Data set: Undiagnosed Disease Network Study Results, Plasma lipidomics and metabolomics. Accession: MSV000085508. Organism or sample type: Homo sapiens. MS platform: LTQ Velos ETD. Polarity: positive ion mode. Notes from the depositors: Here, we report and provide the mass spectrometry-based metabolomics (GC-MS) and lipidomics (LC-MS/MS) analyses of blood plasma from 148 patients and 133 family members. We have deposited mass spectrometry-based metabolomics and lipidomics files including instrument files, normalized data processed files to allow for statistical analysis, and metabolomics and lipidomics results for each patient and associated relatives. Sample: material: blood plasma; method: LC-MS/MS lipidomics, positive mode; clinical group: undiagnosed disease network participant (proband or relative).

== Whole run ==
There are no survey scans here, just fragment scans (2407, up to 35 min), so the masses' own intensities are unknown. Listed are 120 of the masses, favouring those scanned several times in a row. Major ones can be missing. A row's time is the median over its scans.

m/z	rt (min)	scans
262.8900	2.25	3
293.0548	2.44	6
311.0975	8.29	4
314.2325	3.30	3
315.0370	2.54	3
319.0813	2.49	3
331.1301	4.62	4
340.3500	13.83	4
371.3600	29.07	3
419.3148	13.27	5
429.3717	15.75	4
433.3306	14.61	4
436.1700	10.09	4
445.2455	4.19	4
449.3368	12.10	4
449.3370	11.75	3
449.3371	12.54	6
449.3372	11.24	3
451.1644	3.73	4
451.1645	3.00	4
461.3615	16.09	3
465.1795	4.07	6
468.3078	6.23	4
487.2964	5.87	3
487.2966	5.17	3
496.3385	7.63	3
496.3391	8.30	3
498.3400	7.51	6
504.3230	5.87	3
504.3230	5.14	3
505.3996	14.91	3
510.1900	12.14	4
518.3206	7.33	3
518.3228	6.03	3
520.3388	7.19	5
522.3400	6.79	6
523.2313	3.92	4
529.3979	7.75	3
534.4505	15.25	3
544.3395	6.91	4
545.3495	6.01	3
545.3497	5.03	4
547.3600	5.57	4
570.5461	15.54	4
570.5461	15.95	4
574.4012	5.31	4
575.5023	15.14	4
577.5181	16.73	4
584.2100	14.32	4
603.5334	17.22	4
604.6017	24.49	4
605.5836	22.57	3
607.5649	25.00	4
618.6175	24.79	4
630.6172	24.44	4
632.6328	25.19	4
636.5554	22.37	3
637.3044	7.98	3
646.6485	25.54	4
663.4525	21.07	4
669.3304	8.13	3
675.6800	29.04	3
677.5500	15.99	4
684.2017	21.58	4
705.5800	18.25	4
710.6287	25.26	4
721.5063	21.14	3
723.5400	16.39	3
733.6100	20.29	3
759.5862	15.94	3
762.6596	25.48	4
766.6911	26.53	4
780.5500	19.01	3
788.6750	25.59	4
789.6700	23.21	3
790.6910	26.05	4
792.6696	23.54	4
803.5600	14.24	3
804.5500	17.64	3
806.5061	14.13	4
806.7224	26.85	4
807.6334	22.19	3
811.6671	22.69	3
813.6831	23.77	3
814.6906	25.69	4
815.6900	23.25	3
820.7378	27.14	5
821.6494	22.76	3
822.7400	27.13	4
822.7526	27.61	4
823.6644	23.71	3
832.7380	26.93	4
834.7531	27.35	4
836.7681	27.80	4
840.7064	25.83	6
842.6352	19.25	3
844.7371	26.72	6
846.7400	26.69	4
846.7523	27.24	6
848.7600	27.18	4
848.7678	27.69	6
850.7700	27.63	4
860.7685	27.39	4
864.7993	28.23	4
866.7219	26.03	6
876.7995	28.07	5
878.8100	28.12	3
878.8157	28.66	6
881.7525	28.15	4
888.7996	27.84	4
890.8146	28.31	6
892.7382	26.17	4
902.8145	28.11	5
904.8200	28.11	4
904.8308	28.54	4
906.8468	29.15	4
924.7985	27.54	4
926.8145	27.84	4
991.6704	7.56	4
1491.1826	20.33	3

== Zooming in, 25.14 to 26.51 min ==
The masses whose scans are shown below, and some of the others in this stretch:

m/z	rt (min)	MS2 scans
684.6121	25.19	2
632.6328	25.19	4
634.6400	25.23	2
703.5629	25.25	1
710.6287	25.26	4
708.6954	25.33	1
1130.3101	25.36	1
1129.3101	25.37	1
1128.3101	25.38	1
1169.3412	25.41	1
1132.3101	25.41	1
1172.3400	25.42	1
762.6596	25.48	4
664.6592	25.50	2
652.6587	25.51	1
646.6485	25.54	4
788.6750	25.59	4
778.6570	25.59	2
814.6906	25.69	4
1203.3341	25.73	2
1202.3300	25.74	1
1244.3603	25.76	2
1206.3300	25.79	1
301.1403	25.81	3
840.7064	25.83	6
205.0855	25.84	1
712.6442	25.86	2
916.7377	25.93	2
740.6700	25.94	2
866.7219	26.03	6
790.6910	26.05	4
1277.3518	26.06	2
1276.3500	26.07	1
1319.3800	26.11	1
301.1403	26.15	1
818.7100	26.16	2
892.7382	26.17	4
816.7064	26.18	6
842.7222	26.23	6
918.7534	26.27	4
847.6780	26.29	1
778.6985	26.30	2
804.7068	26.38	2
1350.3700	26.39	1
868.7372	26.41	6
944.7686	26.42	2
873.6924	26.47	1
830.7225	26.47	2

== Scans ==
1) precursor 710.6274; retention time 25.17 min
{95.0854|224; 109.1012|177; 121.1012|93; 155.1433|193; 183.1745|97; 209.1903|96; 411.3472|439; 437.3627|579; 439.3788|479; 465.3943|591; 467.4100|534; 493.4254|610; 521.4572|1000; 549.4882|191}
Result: Level 3: TG 40:1 | C43H80O6 | [M+NH4]+. Only the total of carbons and double bonds is known.
Annotated peaks:
  95.0854 = C7H11+
  109.1012 = C8H13+
  121.1012 = C9H13+
  155.1433 = C10H19O+
  183.1745 = C12H23O+
  209.1903 = C14H25O+
  411.3472 = C25H47O4+
  437.3627 = C27H49O4+
  439.3788 = C27H51O4+
  465.3943 = C29H53O4+
  467.4100 = C29H55O4+
  493.4254 = C31H57O4+
  521.4572 = C33H61O4+
  549.4882 = C35H65O4+

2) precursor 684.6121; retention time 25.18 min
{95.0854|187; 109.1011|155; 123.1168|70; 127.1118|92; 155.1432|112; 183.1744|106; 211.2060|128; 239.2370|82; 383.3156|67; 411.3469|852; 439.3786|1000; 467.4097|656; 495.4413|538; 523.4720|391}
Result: Level 3: TG 38:0 | C41H78O6 | [M+NH4]+.
Annotated peaks:
  95.0854 = C7H11+
  109.1011 = C8H13+
  123.1168 = C9H15+
  127.1118 = C8H15O+
  155.1432 = C10H19O+
  183.1744 = C12H23O+
  211.2060 = C14H27O+
  239.2370 = C16H31O+
  383.3156 = C23H43O4+
  411.3469 = C25H47O4+
  439.3786 = C27H51O4+
  467.4097 = C29H55O4+
  495.4413 = C31H59O4+
  523.4720 = C33H63O4+

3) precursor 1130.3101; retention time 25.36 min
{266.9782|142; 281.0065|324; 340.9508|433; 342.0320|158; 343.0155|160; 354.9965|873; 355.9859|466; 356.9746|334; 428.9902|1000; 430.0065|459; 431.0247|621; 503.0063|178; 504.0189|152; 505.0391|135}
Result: Reads as siloxane background ion. A better scan would help confirm this.

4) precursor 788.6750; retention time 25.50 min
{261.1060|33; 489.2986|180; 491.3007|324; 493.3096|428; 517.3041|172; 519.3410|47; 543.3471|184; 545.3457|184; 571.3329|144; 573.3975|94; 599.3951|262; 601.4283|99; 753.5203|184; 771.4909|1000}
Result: Ion formula C49H90NO6+; adduct and structure open. A better scan would help confirm this. Some main peaks are unassigned, so the spectrum may be mixed.

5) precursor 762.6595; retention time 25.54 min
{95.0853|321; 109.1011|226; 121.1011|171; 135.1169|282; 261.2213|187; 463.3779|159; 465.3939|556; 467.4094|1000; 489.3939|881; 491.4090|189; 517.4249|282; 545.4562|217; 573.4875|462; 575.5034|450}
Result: [M+NH4]+ of TG 44:3, C47H84O6 (rule-based lipid annotation). Only the total of carbons and double bonds is known.
Annotated peaks:
  95.0853 = C7H11+
  109.1011 = C8H13+
  121.1011 = C9H13+
  135.1169 = C10H15+
  261.2213 = C18H29O+
  463.3779 = C29H51O4+
  465.3939 = C29H53O4+
  467.4094 = C29H55O4+
  489.3939 = C31H53O4+
  491.4090 = C31H55O4+
  517.4249 = C33H57O4+
  545.4562 = C35H61O4+
  573.4875 = C37H65O4+
  575.5034 = C37H67O4+

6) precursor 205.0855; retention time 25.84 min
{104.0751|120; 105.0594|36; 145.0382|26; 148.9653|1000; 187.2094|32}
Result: Ion formula C12H13O3+; adduct and structure open. A better scan would help confirm this. Some main peaks are unassigned, so the spectrum may be mixed.

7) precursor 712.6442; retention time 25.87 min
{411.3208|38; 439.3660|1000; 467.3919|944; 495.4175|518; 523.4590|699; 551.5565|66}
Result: Ion formula C43H86NO6+; adduct and structure open.
Annotated peaks:
  551.5565 = C40H71+

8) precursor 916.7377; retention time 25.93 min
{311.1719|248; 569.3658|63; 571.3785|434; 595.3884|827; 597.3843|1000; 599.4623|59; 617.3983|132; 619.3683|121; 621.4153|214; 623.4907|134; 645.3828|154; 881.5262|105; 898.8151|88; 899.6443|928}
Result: Best ion formula, uncertain: C59H98NO6+. Some main peaks are unassigned, so the spectrum may be mixed.

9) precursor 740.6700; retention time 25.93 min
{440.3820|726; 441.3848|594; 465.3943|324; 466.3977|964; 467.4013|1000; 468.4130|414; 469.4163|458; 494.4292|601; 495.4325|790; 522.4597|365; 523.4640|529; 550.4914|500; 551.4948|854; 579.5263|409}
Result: Unknown.

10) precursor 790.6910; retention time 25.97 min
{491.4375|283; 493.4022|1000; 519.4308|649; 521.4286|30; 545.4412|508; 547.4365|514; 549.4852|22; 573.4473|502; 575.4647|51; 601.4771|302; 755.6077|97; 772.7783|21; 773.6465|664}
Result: Best ion formula, uncertain: C49H92NO6+.

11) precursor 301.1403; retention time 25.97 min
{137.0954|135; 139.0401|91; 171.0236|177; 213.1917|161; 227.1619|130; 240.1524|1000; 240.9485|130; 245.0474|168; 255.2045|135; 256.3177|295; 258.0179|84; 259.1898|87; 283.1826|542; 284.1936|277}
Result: Best ion formula, uncertain: C16H22NaO4+. A better scan would help confirm this.

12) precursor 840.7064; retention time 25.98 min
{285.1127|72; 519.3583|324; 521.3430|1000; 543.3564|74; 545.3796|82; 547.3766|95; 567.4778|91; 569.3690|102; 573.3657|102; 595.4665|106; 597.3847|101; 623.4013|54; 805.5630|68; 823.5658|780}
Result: Best ion formula, uncertain: C53H94NO6+. Some main peaks are unassigned, so the spectrum may be mixed.

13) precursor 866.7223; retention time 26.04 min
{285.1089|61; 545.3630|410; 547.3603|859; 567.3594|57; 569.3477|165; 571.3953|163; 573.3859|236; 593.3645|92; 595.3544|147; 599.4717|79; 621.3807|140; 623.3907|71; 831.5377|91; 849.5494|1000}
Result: Best ion formula, uncertain: C55H96NO6+. Some main peaks are unassigned, so the spectrum may be mixed.

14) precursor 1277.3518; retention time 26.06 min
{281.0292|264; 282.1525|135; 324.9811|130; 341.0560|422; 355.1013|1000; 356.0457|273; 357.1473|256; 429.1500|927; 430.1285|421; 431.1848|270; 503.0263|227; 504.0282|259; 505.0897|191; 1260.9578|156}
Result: Reads as siloxane background ion. A better scan would help confirm this.

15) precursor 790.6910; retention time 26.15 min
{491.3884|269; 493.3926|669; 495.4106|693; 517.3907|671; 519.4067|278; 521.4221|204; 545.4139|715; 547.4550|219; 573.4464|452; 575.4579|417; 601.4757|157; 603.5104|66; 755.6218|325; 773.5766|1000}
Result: Ion formula C49H92NO6+; adduct and structure open. A better scan would help confirm this. Some main peaks are unassigned, so the spectrum may be mixed.

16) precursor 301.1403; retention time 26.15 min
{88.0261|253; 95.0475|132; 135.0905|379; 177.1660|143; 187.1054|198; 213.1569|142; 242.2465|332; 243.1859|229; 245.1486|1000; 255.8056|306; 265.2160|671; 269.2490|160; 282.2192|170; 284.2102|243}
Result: Best ion formula, uncertain: C16H22NaO4+. A better scan would help confirm this.

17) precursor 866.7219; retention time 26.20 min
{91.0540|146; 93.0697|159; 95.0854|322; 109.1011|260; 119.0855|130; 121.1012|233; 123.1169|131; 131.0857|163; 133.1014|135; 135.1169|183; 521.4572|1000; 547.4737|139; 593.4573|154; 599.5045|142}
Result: Best ion formula, uncertain: C55H96NO6+.
Annotated peaks:
  91.0540 = C7H7+
  93.0697 = C7H9+
  95.0854 = C7H11+
  109.1011 = C8H13+
  119.0855 = C9H11+
  121.1012 = C9H13+
  123.1169 = C9H15+
  131.0857 = C10H11+
  133.1014 = C10H13+
  135.1169 = C10H15+
  521.4572 = C33H61O4+
  547.4737 = C35H63O4+
  593.4573 = C39H61O4+
  599.5045 = C39H67O4+

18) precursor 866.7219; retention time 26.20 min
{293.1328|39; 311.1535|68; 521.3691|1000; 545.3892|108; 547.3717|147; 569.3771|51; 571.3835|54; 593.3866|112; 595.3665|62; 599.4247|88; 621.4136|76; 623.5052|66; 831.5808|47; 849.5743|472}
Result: Best ion formula, uncertain: C55H96NO6+. Likely class: Glycerolipids.
Annotated peaks:
  521.3691 = C30H51NO6+•
  623.5052 = C41H67O4+

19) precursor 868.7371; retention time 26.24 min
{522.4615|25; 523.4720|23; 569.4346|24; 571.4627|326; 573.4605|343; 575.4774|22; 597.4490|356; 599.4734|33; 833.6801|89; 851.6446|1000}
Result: Best ion formula, uncertain: C55H98NO6+. Some main peaks are unassigned, so the spectrum may be mixed.

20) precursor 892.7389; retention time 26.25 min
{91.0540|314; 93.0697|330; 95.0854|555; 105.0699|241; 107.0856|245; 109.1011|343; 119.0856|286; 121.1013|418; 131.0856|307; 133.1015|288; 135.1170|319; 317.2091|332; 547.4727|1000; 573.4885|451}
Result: triacylglycerol; TG 54:8; C57H94O6; [M+NH4]+.
Annotated peaks:
  91.0540 = C7H7+
  93.0697 = C7H9+
  95.0854 = C7H11+
  105.0699 = C8H9+
  107.0856 = C8H11+
  109.1011 = C8H13+
  119.0856 = C9H11+
  121.1013 = C9H13+
  131.0856 = C10H11+
  133.1015 = C10H13+
  135.1170 = C10H15+
  547.4727 = C35H63O4+
  573.4885 = C37H65O4+

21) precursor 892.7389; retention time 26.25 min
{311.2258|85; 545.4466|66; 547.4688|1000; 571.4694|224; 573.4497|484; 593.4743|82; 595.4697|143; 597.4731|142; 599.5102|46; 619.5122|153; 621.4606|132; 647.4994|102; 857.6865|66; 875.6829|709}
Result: triacylglycerol; TG 54:8; C57H94O6; [M+NH4]+.
Annotated peaks:
  573.4497 = C36H61O5+
  595.4697 = C39H63O4+
  597.4731 = C38H63NO4+•

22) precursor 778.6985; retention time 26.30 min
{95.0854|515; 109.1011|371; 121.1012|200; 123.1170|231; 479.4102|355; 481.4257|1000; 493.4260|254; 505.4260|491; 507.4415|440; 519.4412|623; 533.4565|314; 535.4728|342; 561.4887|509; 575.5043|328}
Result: Low-mass fragments fit 123.1170 C9H15+, 121.1012 C9H13+, 109.1011 C8H13+, 95.0854 C7H11+.

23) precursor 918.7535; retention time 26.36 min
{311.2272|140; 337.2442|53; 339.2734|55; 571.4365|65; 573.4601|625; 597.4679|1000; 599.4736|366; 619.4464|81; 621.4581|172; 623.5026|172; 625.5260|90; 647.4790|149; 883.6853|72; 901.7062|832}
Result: Best ion formula, uncertain: C59H100NO6+. Some main peaks are unassigned, so the spectrum may be mixed.

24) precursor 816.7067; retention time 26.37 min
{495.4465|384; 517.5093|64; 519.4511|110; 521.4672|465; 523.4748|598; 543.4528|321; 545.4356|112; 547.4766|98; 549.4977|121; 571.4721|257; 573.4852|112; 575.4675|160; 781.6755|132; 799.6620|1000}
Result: Ion formula C51H94NO6+; adduct and structure open.

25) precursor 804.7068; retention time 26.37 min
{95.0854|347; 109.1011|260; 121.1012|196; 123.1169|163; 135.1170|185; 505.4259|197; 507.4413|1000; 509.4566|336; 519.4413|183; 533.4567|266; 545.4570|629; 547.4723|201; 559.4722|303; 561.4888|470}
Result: Lipid: TG 47:3 (C50H90O6, [M+NH4]+).
Annotated peaks:
  95.0854 = C7H11+
  109.1011 = C8H13+
  121.1012 = C9H13+
  123.1169 = C9H15+
  135.1170 = C10H15+
  505.4259 = C32H57O4+
  507.4413 = C32H59O4+
  509.4566 = C32H61O4+
  519.4413 = C33H59O4+
  533.4567 = C34H61O4+
  545.4570 = C35H61O4+
  547.4723 = C35H63O4+
  559.4722 = C36H63O4+
  561.4888 = C36H65O4+

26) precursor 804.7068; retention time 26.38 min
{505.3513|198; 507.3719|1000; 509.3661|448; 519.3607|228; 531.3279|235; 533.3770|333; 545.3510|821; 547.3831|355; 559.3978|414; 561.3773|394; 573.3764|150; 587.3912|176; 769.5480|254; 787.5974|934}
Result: Best ion formula, uncertain: C50H94NO6+. Some main peaks are unassigned, so the spectrum may be mixed.

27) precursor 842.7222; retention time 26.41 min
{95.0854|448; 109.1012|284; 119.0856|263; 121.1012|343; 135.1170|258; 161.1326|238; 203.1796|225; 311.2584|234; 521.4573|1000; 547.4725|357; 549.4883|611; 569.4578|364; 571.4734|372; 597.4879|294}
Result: triacylglycerol; TG 50:5; C53H92O6; [M+NH4]+.
Annotated peaks:
  95.0854 = C7H11+
  109.1012 = C8H13+
  119.0856 = C9H11+
  121.1012 = C9H13+
  135.1170 = C10H15+
  161.1326 = C12H17+
  203.1796 = C15H23+
  311.2584 = C19H35O3+
  521.4573 = C33H61O4+
  547.4725 = C35H63O4+
  549.4883 = C35H65O4+
  569.4578 = C37H61O4+
  571.4734 = C37H63O4+
  597.4879 = C39H65O4+

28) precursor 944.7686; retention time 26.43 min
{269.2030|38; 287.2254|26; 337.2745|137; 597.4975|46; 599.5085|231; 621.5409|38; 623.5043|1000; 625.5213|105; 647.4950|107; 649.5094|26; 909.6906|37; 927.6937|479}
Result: C61H102NO6+; most likely C61H98O6 as [M+NH4]+. No structure assigned.
Annotated peaks:
  337.2745 = C21H37O3+
  623.5043 = C41H67O4+

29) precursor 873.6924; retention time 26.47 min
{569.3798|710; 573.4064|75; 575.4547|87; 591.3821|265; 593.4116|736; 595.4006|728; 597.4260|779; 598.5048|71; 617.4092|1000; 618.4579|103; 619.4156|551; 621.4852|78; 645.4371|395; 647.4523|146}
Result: Ion formula C55H94NaO6+; adduct and structure open. A better scan would help confirm this.

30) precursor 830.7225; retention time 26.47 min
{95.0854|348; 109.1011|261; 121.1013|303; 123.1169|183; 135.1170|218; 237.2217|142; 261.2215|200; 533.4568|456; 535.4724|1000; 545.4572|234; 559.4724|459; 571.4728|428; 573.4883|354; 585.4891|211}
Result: [M+NH4]+ of TG 49:4, C52H92O6 (rule-based lipid annotation). Sum composition; the individual chains are not resolved.
Annotated peaks:
  95.0854 = C7H11+
  109.1011 = C8H13+
  121.1013 = C9H13+
  123.1169 = C9H15+
  135.1170 = C10H15+
  237.2217 = C16H29O+
  261.2215 = C18H29O+
  533.4568 = C34H61O4+
  535.4724 = C34H63O4+
  545.4572 = C35H61O4+
  559.4724 = C36H63O4+
  571.4728 = C37H63O4+
  573.4883 = C37H65O4+
  585.4891 = C38H65O4+

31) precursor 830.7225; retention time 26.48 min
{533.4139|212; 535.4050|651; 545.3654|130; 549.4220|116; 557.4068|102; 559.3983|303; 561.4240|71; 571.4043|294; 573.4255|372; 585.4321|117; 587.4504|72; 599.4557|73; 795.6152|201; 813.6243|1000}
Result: Best ion formula, uncertain: C52H96NO6+. Some main peaks are unassigned, so the spectrum may be mixed.

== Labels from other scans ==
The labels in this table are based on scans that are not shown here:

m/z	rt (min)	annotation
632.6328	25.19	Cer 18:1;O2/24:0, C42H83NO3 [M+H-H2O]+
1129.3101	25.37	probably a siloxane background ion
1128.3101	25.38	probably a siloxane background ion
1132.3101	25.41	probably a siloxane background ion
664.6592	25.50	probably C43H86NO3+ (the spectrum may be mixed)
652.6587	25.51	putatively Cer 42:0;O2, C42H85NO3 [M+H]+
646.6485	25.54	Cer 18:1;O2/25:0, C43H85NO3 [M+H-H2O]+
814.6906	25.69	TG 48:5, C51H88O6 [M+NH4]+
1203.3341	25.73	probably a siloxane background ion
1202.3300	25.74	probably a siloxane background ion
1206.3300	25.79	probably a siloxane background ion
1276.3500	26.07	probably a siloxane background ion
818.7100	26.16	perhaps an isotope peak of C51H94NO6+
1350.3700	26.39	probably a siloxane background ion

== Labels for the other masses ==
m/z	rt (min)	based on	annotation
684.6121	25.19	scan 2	TG 38:0, C41H78O6 [M+NH4]+
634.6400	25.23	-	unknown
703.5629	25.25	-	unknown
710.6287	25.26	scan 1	TG 40:1, C43H80O6 [M+NH4]+
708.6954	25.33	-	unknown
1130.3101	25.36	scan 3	probably a siloxane background ion
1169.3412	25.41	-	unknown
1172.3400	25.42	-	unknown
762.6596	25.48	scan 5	TG 44:3, C47H84O6 [M+NH4]+
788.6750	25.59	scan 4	probably C49H90NO6+ (the spectrum may be mixed)
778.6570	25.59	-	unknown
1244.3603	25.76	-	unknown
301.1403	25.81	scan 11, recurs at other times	tentatively C16H22NaO4+ (perhaps background, or a peak's tail)
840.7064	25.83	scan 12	tentatively C53H94NO6+ (the spectrum may be mixed)
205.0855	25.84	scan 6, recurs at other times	probably C12H13O3+ (the spectrum may be mixed) (perhaps background, or a peak's tail)
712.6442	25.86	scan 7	C43H86NO6+
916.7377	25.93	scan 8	tentatively C59H98NO6+ (the spectrum may be mixed)
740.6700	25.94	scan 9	unknown
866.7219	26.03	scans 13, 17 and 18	tentatively C55H96NO6+ (the spectrum may be mixed)
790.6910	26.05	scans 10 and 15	tentatively C49H92NO6+
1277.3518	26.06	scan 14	probably a siloxane background ion
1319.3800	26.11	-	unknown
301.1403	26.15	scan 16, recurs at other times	tentatively C16H22NaO4+ (perhaps background, or a peak's tail)
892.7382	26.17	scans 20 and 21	TG 54:8, C57H94O6 [M+NH4]+
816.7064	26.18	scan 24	probably C51H94NO6+
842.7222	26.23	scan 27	TG 50:5, C53H92O6 [M+NH4]+
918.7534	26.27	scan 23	tentatively C59H100NO6+ (the spectrum may be mixed)
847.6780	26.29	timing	probably [M+Na]+ of the molecule that gives 842.7222 (TG 50:5)
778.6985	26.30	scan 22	unknown
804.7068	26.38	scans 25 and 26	TG 47:3, C50H90O6 [M+NH4]+
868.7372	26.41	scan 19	tentatively C55H98NO6+ (the spectrum may be mixed)
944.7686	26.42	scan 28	probably C61H98O6 [M+NH4]+
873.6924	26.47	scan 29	probably C55H94NaO6+
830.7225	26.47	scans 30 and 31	TG 49:4, C52H92O6 [M+NH4]+

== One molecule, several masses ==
- At 26.23 min, 2 masses probably come from one molecule, TG 50:5 (C53H92O6): 842.7222 [M+NH4]+ and 847.6780 [M+Na]+.